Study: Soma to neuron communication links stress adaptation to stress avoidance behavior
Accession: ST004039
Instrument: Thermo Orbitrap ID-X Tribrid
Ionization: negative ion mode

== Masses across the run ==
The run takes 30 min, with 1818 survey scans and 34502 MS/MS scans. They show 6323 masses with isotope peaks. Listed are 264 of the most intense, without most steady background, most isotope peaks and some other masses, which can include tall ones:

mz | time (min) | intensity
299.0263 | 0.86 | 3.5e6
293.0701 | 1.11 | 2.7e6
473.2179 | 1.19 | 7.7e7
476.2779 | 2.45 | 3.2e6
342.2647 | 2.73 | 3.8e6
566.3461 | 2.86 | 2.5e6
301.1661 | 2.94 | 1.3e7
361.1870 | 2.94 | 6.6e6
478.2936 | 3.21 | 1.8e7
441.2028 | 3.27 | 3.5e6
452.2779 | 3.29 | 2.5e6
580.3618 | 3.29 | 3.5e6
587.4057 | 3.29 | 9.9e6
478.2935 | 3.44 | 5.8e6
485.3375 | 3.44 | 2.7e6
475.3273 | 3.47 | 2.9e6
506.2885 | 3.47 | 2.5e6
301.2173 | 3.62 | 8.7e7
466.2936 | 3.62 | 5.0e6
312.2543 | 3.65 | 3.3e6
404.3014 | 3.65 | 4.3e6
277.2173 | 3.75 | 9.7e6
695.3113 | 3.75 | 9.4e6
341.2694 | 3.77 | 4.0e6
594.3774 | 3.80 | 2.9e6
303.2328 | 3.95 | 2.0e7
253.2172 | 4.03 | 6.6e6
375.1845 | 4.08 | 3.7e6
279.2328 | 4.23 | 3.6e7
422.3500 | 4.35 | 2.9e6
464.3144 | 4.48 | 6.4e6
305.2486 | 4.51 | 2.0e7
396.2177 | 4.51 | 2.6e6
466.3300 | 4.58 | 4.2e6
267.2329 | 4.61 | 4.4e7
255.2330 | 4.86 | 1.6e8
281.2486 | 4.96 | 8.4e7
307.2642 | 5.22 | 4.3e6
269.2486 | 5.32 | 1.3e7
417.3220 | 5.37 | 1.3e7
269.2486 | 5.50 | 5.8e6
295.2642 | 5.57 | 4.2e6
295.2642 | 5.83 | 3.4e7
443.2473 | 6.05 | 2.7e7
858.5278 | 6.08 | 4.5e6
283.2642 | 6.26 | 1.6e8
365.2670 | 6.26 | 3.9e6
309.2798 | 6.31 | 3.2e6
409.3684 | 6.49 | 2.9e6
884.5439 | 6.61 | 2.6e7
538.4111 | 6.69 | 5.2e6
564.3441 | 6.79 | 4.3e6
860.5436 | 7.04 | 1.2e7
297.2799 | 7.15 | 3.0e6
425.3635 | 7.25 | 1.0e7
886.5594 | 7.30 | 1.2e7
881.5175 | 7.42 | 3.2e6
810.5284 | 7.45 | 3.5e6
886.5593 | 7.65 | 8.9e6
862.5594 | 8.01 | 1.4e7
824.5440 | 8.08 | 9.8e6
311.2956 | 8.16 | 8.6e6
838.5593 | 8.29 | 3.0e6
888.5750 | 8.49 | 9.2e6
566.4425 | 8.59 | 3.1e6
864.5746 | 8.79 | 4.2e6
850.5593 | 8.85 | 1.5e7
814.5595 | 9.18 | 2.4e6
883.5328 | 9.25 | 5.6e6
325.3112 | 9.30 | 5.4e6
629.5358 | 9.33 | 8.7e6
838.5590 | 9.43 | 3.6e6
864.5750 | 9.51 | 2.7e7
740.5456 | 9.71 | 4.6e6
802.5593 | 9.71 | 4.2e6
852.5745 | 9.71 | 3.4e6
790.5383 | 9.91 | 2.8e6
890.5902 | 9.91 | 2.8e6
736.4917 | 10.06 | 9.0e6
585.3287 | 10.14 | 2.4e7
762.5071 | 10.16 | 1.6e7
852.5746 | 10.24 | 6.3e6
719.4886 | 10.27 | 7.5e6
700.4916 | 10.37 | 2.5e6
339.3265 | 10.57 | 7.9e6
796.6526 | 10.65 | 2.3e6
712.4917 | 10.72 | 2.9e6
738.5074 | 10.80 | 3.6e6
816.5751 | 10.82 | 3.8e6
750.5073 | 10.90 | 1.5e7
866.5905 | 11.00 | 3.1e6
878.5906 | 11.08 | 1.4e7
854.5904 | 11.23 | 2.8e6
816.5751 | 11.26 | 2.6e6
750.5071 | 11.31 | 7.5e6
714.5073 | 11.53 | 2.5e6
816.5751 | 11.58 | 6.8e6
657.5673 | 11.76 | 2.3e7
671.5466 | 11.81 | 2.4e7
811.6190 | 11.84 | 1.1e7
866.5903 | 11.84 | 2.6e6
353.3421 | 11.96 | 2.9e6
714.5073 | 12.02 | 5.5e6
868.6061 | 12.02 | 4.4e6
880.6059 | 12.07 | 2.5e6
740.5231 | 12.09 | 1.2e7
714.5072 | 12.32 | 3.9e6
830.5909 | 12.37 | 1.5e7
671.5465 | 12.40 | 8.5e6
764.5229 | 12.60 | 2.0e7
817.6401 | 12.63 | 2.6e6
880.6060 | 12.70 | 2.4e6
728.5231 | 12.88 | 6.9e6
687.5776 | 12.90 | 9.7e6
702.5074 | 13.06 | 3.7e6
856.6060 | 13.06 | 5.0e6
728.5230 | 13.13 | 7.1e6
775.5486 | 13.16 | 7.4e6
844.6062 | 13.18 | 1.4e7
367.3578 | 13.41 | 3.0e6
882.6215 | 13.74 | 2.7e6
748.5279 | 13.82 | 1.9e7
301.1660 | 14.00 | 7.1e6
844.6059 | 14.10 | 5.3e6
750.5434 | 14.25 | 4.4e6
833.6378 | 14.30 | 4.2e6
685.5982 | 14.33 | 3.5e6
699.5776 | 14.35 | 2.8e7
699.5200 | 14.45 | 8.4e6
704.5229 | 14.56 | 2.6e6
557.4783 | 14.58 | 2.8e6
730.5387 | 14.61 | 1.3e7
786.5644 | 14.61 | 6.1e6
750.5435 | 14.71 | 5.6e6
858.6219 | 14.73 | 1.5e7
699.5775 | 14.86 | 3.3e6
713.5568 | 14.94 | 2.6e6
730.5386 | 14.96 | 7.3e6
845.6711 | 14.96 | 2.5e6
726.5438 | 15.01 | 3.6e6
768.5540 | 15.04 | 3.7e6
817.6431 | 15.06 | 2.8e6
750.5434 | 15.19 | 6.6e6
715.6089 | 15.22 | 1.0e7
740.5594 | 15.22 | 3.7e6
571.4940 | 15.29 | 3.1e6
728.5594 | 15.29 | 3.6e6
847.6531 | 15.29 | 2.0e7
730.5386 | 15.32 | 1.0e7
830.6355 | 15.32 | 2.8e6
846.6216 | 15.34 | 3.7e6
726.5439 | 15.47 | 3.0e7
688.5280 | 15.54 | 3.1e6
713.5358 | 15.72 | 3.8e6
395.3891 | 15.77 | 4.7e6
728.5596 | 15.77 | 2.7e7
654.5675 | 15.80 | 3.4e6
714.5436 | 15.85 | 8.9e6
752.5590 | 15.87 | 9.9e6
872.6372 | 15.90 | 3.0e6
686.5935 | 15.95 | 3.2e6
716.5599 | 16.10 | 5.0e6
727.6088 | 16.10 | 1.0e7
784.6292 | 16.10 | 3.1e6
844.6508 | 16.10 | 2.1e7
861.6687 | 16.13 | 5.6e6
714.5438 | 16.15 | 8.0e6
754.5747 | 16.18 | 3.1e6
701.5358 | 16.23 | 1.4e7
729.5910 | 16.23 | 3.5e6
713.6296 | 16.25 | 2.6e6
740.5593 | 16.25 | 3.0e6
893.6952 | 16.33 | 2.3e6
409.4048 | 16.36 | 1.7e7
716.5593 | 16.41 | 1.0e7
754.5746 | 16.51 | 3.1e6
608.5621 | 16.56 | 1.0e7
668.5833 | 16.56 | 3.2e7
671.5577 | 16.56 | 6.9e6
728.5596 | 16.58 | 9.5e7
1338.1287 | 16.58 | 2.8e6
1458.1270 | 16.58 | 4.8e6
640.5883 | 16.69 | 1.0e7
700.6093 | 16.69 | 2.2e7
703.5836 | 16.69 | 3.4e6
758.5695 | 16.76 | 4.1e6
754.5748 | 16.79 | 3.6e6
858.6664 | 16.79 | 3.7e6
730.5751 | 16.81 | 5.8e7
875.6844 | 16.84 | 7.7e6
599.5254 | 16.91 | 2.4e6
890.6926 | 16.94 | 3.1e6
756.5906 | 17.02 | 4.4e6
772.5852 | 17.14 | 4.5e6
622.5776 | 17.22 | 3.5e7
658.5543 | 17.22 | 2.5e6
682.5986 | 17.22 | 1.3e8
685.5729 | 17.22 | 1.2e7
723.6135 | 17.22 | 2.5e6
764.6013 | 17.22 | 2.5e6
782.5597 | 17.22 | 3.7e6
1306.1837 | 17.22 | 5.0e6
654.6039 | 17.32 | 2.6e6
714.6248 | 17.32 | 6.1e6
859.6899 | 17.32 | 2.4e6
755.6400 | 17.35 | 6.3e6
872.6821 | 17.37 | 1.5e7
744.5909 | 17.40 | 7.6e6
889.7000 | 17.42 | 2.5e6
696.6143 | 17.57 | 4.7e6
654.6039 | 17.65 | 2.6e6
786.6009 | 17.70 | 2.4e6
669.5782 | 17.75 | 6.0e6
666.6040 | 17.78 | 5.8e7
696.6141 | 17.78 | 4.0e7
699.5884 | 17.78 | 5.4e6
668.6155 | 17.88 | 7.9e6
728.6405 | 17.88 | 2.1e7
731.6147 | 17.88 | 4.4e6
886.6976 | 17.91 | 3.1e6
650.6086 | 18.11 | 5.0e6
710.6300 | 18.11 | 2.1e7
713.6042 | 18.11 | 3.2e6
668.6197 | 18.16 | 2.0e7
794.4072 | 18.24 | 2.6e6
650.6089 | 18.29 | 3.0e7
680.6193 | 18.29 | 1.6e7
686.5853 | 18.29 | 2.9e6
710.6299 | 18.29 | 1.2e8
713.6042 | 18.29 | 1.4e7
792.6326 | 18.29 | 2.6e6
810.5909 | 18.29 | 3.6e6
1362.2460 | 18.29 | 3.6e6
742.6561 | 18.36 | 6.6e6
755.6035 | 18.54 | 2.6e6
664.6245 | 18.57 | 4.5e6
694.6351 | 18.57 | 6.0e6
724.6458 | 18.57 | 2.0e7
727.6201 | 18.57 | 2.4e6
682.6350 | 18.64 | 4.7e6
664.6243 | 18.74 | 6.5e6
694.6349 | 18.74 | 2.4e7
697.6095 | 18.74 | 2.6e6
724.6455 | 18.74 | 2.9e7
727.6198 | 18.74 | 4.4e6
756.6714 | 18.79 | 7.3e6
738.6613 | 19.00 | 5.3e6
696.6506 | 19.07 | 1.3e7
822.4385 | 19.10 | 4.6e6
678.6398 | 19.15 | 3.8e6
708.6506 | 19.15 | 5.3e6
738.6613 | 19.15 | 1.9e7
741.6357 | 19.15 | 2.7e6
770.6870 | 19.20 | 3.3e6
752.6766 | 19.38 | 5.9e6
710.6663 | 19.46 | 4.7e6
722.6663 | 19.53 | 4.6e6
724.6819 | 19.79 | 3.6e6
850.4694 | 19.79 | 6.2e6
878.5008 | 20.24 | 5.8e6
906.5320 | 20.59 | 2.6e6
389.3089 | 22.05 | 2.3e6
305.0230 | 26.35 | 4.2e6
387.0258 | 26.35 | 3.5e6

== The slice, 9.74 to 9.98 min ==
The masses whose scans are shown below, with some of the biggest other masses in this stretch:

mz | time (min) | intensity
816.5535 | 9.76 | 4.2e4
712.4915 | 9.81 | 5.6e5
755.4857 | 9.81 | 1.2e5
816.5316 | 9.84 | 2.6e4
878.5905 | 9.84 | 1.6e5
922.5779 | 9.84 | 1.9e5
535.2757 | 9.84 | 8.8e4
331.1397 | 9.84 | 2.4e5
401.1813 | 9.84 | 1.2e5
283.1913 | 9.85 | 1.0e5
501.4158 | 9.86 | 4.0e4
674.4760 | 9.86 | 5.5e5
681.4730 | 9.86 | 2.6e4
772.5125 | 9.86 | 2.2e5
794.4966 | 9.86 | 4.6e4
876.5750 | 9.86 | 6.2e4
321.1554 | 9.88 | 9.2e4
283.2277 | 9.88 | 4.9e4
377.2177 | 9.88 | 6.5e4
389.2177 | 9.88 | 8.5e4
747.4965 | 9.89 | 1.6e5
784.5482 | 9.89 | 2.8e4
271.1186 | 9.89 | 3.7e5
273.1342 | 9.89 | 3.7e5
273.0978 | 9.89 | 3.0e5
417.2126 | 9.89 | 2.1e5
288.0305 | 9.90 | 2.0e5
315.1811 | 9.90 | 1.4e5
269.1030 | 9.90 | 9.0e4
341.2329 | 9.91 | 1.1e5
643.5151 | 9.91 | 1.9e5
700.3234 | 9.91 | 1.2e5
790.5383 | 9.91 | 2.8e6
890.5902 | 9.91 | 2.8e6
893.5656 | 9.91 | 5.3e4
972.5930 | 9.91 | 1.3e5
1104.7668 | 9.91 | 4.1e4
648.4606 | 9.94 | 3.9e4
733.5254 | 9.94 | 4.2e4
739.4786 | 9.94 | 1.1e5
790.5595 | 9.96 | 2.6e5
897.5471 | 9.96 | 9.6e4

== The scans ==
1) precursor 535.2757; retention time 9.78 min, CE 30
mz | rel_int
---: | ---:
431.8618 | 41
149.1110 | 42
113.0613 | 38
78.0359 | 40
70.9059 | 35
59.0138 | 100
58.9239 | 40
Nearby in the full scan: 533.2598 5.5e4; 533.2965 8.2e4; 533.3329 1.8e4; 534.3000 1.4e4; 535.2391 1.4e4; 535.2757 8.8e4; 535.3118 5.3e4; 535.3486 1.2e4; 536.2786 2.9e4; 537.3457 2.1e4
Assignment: Tentative composition C25H43O12-. This ion alone may not settle the call. Much of the strong signal is not assigned to this ion.

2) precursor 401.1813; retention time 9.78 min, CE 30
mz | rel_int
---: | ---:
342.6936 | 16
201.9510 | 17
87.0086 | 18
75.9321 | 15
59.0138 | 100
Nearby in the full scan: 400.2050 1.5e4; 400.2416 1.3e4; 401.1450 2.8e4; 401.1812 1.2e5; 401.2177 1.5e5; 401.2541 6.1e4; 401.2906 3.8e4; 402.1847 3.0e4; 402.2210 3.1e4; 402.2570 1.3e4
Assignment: Tentative composition C19H29O9-. (p = 0.80) The spectrum may be mixed.
Assigned peaks: 87.0086 C3H3O3- | 59.0138 C2H3O2-

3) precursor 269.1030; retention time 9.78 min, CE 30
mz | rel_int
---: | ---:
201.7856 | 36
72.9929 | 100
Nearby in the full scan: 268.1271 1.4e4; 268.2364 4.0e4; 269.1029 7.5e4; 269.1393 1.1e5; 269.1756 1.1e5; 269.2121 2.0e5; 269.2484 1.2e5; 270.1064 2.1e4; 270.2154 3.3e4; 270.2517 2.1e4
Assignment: Tentative composition C13H17O6-. A better scan would help confirm this. (p = 0.73) The spectrum may be mixed.
Assigned peaks: 72.9929 C2HO3-

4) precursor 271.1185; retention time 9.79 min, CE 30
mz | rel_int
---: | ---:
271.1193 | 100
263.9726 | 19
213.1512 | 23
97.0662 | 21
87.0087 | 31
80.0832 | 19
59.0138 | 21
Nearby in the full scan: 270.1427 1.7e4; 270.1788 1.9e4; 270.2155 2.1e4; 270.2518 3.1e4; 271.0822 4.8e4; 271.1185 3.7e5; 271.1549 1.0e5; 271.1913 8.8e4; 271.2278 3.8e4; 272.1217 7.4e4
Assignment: Ion formula C13H19O6-; adduct and structure open. A better scan would help confirm this. (p = 0.97).
Assigned peaks: 271.1193 C13H19O6- precursor | 97.0662 C6H9O- | 87.0087 C3H3O3- | 59.0138 C2H3O2-

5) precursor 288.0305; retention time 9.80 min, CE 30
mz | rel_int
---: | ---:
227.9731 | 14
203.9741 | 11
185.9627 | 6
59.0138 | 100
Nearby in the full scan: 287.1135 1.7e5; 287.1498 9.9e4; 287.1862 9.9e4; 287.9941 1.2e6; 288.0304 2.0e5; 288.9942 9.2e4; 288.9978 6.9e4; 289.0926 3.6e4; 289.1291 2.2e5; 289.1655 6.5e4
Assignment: Tentative formulas, best first: C11H12Cl2N3O2-, score 0.13. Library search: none. The spectrum may be mixed.

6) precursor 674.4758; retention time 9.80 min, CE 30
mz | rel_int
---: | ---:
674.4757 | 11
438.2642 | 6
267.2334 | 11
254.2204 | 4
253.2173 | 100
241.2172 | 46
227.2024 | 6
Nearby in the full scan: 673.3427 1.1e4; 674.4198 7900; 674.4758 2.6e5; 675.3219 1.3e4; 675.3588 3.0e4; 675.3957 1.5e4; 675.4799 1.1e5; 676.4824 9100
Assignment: phosphatidylethanolamine; PE 15:0_16:1; C36H70NO8P; [M-H]-.
Assigned peaks: 674.4757 C36H69NO8P- precursor | 267.2334 C17H31O2- | 253.2173 C16H29O2- | 241.2172 C15H29O2- | 227.2024 C14H27O2-

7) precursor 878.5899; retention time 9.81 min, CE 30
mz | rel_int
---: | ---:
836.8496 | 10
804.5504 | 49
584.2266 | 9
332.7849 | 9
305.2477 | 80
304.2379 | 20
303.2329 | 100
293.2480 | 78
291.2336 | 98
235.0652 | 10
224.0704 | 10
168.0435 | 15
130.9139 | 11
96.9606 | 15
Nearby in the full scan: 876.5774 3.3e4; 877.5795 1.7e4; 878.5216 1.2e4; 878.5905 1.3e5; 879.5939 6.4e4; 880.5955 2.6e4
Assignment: phosphatidylcholine; PC 39:6; C47H82NO8P; [M+CH3COO]-. Only the total of carbons and double bonds is known.
Assigned peaks: 305.2477 C20H33O2- | 303.2329 C20H31O2- | 293.2480 C19H33O2- | 291.2336 C19H31O2- | 168.0435 C4H11NO4P-

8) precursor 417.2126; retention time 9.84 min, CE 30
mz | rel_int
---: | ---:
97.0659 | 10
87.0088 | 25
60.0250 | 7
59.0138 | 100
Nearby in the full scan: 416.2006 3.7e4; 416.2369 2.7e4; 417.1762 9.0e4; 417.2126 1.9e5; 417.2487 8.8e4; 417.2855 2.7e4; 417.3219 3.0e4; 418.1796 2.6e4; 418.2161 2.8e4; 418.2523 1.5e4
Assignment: Ion formula C20H33O9-; adduct and structure open. (p = 0.97).
Assigned peaks: 97.0659 C6H9O- | 87.0088 C3H3O3- | 59.0138 C2H3O2-

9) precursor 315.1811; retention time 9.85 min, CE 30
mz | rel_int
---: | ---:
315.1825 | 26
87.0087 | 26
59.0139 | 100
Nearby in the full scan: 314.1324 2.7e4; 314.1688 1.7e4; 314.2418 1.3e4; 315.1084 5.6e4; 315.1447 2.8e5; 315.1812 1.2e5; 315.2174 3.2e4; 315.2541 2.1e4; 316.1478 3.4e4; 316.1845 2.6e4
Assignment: Ion formula C16H27O6-; adduct and structure open. (p = 0.99).
Assigned peaks: 315.1825 C16H27O6- precursor | 87.0087 C3H3O3- | 59.0139 C2H3O2-

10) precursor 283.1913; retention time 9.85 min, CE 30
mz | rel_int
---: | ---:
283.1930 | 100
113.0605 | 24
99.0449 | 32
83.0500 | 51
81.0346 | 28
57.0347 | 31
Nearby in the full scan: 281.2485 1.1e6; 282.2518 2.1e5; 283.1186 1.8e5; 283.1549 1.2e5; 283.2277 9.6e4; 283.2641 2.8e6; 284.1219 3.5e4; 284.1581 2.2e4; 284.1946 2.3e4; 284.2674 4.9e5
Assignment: Ion formula C16H27O4-; adduct and structure open. (p = 0.98).
Assigned peaks: 283.1930 C16H27O4- precursor | 113.0605 C6H9O2- | 99.0449 C5H7O2- | 83.0500 C5H7O- | 81.0346 C5H5O- | 57.0347 C3H5O-

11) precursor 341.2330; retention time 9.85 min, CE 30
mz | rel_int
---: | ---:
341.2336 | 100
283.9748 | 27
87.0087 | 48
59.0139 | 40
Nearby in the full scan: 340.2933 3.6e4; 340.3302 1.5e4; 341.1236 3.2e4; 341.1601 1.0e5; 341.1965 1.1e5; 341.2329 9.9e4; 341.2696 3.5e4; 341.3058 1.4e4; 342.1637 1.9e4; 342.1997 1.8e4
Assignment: Ion formula C19H33O5-; adduct and structure open. (p = 0.99).
Assigned peaks: 341.2336 C19H33O5- precursor | 87.0087 C3H3O3- | 59.0139 C2H3O2-

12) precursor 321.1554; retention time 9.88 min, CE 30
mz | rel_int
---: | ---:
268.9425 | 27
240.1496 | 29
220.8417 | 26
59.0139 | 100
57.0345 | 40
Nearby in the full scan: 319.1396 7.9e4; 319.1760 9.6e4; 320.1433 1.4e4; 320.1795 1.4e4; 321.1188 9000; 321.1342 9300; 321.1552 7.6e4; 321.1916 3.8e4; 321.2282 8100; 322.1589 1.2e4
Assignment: Ion formula C14H25O8-; adduct and structure open. (p = 0.97).
Assigned peaks: 59.0139 C2H3O2- | 57.0345 C3H5O-

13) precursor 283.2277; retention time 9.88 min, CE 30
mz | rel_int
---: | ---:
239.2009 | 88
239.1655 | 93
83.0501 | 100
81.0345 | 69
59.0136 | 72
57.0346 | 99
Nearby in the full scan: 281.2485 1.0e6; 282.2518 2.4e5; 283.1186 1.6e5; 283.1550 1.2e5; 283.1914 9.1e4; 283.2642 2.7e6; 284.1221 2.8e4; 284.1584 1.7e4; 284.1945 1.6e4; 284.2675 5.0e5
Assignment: Ion formula C17H31O3-; adduct and structure open. (p = 0.99).
Assigned peaks: 239.2009 C15H27O2- (C2H4O lost) | 239.1655 C14H23O3- (C3H8 lost) | 83.0501 C5H7O- | 81.0345 C5H5O- | 59.0136 C2H3O2- | 57.0346 C3H5O-

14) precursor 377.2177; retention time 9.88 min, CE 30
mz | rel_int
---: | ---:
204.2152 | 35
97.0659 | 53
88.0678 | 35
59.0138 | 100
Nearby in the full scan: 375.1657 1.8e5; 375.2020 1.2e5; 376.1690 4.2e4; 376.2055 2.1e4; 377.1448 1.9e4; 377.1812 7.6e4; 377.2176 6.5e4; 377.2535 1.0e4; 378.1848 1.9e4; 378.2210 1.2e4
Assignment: Ion formula C18H33O8-; adduct and structure open. (p = 0.94).
Assigned peaks: 97.0659 C6H9O- | 59.0138 C2H3O2-

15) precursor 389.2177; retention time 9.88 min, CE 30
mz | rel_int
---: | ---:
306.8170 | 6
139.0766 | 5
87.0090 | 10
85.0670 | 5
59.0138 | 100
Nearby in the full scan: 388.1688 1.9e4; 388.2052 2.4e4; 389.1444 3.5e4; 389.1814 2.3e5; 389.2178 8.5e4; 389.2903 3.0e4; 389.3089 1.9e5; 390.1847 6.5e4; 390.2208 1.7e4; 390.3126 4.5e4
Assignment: Ion formula C19H33O8-; adduct and structure open. (p = 0.96).
Assigned peaks: 139.0766 C8H11O2- | 87.0090 C3H3O3- | 59.0138 C2H3O2-

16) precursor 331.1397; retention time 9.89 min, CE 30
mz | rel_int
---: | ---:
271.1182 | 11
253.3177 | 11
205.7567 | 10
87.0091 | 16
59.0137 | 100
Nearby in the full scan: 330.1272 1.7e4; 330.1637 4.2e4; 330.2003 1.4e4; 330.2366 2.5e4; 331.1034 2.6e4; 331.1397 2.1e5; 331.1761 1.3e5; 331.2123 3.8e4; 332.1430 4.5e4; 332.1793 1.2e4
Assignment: Ion formula C15H23O8-; adduct and structure open. (p = 0.99).
Assigned peaks: 271.1182 C13H19O6- (C2H4O2 lost) | 87.0091 C3H3O3- | 59.0137 C2H3O2-

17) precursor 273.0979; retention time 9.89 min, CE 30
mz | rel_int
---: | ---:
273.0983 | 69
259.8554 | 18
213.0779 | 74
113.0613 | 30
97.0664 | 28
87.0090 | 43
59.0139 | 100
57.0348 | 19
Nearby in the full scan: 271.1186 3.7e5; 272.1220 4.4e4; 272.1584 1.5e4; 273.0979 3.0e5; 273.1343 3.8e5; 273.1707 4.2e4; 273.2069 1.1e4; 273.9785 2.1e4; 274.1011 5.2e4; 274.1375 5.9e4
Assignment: Ion formula C12H17O7-; adduct and structure open. (p = 0.99).
Assigned peaks: 273.0983 C12H17O7- precursor | 213.0779 C10H13O5- (C2H4O2 lost) | 113.0613 C6H9O2- | 97.0664 C6H9O- | 87.0090 C3H3O3- | 59.0139 C2H3O2- | 57.0348 C3H5O-

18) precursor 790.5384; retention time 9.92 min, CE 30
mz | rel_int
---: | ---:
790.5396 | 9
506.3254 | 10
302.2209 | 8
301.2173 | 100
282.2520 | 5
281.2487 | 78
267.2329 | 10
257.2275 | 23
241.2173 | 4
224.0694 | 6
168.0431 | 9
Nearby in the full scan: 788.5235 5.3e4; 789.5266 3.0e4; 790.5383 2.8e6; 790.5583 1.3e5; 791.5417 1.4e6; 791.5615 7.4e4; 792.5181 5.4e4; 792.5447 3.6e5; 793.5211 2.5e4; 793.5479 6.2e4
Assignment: Ion formula C45H77NO8P-; adduct and structure open. (p = 1.00).
Assigned peaks: 790.5396 C45H77NO8P- precursor | 506.3254 C25H49NO7P- | 301.2173 C20H29O2- | 281.2487 C18H33O2- | 267.2329 C17H31O2- | 257.2275 C19H29- | 241.2173 C15H29O2- | 224.0694 C7H15NO5P- | 168.0431 C4H11NO4P-

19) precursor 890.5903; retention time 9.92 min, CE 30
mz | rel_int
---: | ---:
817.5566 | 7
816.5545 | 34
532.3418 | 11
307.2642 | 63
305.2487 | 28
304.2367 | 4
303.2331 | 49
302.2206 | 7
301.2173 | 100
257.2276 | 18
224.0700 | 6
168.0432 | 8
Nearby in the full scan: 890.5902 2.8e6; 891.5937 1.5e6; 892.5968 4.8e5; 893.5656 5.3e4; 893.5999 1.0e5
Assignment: PC 40:7, C48H82NO8P, [M+CH3COO]-; phosphatidylcholine by its class-specific fragments. Sum composition; the individual chains are not resolved.
Assigned peaks: 816.5545 C47H79NO8P- (C3H6O2 lost) | 532.3418 C27H51NO7P- | 307.2642 C20H35O2- | 305.2487 C20H33O2- | 303.2331 C20H31O2- | 301.2173 C20H29O2- | 257.2276 C19H29- | 224.0700 C7H15NO5P- | 168.0432 C4H11NO4P-

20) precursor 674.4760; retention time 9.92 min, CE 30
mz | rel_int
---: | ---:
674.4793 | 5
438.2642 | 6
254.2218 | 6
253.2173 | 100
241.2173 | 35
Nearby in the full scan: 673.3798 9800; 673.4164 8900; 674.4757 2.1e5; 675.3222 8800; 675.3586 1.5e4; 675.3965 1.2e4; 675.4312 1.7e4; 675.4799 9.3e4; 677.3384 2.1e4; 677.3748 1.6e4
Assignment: Ion C36H69NO8P-, likely [M-H]- of C36H70NO8P; structure open. (p = 1.00).
Assigned peaks: 674.4793 C36H69NO8P- precursor | 253.2173 C16H29O2- | 241.2173 C15H29O2-

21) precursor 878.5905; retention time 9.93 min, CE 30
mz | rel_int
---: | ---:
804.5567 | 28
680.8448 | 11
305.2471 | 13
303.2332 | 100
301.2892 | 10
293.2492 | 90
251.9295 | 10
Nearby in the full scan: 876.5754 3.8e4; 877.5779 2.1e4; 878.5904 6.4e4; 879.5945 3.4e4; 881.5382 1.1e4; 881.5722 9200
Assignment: Lipid: PC 19:2_20:4 (C47H82NO8P, [M+CH3COO]-).
Assigned peaks: 804.5567 C46H79NO8P- (C3H6O2 lost) | 303.2332 C20H31O2- | 301.2892 C22H37- | 293.2492 C19H33O2-

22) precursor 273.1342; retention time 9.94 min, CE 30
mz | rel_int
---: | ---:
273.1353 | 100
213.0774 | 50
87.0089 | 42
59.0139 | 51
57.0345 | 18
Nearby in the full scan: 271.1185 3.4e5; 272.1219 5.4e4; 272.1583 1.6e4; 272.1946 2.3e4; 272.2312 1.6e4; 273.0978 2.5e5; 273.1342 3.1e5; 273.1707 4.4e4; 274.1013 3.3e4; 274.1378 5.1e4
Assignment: Ion formula C13H21O6-; adduct and structure open. (p = 1.00).
Assigned peaks: 273.1353 C13H21O6- precursor | 213.0774 C10H13O5- (C3H8O lost) | 87.0089 C3H3O3- | 59.0139 C2H3O2- | 57.0345 C3H5O-

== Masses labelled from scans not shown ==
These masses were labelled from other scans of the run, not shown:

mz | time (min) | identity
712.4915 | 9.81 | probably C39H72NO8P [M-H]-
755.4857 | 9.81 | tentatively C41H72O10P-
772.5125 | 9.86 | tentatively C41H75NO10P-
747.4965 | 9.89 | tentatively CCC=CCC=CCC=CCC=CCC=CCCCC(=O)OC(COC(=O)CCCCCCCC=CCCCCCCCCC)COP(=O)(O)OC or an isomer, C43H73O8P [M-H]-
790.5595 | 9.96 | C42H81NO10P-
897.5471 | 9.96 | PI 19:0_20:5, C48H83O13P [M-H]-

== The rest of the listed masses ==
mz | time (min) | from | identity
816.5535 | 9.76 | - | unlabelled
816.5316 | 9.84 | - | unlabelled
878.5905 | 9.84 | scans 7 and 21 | PC 39:6, C47H82NO8P [M+CH3COO]-
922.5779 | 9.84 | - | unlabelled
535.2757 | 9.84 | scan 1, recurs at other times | tentatively C25H43O12- (the spectrum may be mixed) (perhaps background, or a peak's tail)
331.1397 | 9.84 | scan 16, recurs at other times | C15H23O8- (perhaps background, or a peak's tail)
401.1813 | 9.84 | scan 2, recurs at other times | tentatively C19H29O9- (the spectrum may be mixed) (perhaps background, or a peak's tail)
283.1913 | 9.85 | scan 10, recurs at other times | C16H27O4- (perhaps background, or a peak's tail)
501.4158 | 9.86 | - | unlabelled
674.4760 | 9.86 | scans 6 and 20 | PE 15:0_16:1, C36H70NO8P [M-H]-
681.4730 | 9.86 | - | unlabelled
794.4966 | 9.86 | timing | probably [M-H+CH3COONa]- of the molecule that gives 712.4915 (C39H72NO8P)
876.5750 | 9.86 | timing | probably [M+HCOO]- of the molecule that gives 890.5902 (PC 40:7)
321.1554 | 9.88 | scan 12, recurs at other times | C14H25O8- (perhaps background, or a peak's tail)
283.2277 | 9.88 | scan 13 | C17H31O3-
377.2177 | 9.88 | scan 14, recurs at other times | C18H33O8- (perhaps background, or a peak's tail)
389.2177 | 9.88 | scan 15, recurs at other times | C19H33O8- (perhaps background, or a peak's tail)
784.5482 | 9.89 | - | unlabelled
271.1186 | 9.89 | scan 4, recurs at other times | probably C13H19O6- (perhaps background, or a peak's tail)
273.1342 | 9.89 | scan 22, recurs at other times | C13H21O6- (perhaps background, or a peak's tail)
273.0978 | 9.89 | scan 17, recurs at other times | C12H17O7- (perhaps background, or a peak's tail)
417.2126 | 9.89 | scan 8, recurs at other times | C20H33O9- (perhaps background, or a peak's tail)
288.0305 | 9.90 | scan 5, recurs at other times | unlabelled (perhaps background, or a peak's tail)
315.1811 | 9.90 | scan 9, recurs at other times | C16H27O6- (perhaps background, or a peak's tail)
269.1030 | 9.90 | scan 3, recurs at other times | tentatively C13H17O6- (the spectrum may be mixed) (perhaps background, or a peak's tail)
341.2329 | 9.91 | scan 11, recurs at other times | C19H33O5- (perhaps background, or a peak's tail)
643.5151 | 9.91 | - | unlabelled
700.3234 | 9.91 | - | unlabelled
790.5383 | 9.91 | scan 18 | C45H77NO8P-
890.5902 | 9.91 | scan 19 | PC 40:7, C48H82NO8P [M+CH3COO]-
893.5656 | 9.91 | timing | probably [M+NO3]- of the molecule that gives 890.5902 (PC 40:7)
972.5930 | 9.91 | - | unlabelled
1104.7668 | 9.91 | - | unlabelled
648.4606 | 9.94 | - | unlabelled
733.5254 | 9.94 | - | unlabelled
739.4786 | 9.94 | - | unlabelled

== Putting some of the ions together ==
- At 9.81 min, 2 masses probably come from one molecule, C39H72NO8P: 712.4915 [M-H]- and 794.4966 [M-H+CH3COONa]-.
- At 9.91 min, 3 masses probably come from one molecule, PC 40:7 (C48H82NO8P): 890.5902 [M+CH3COO]-, 876.5750 [M+HCOO]- and 893.5656 [M+NO3]-.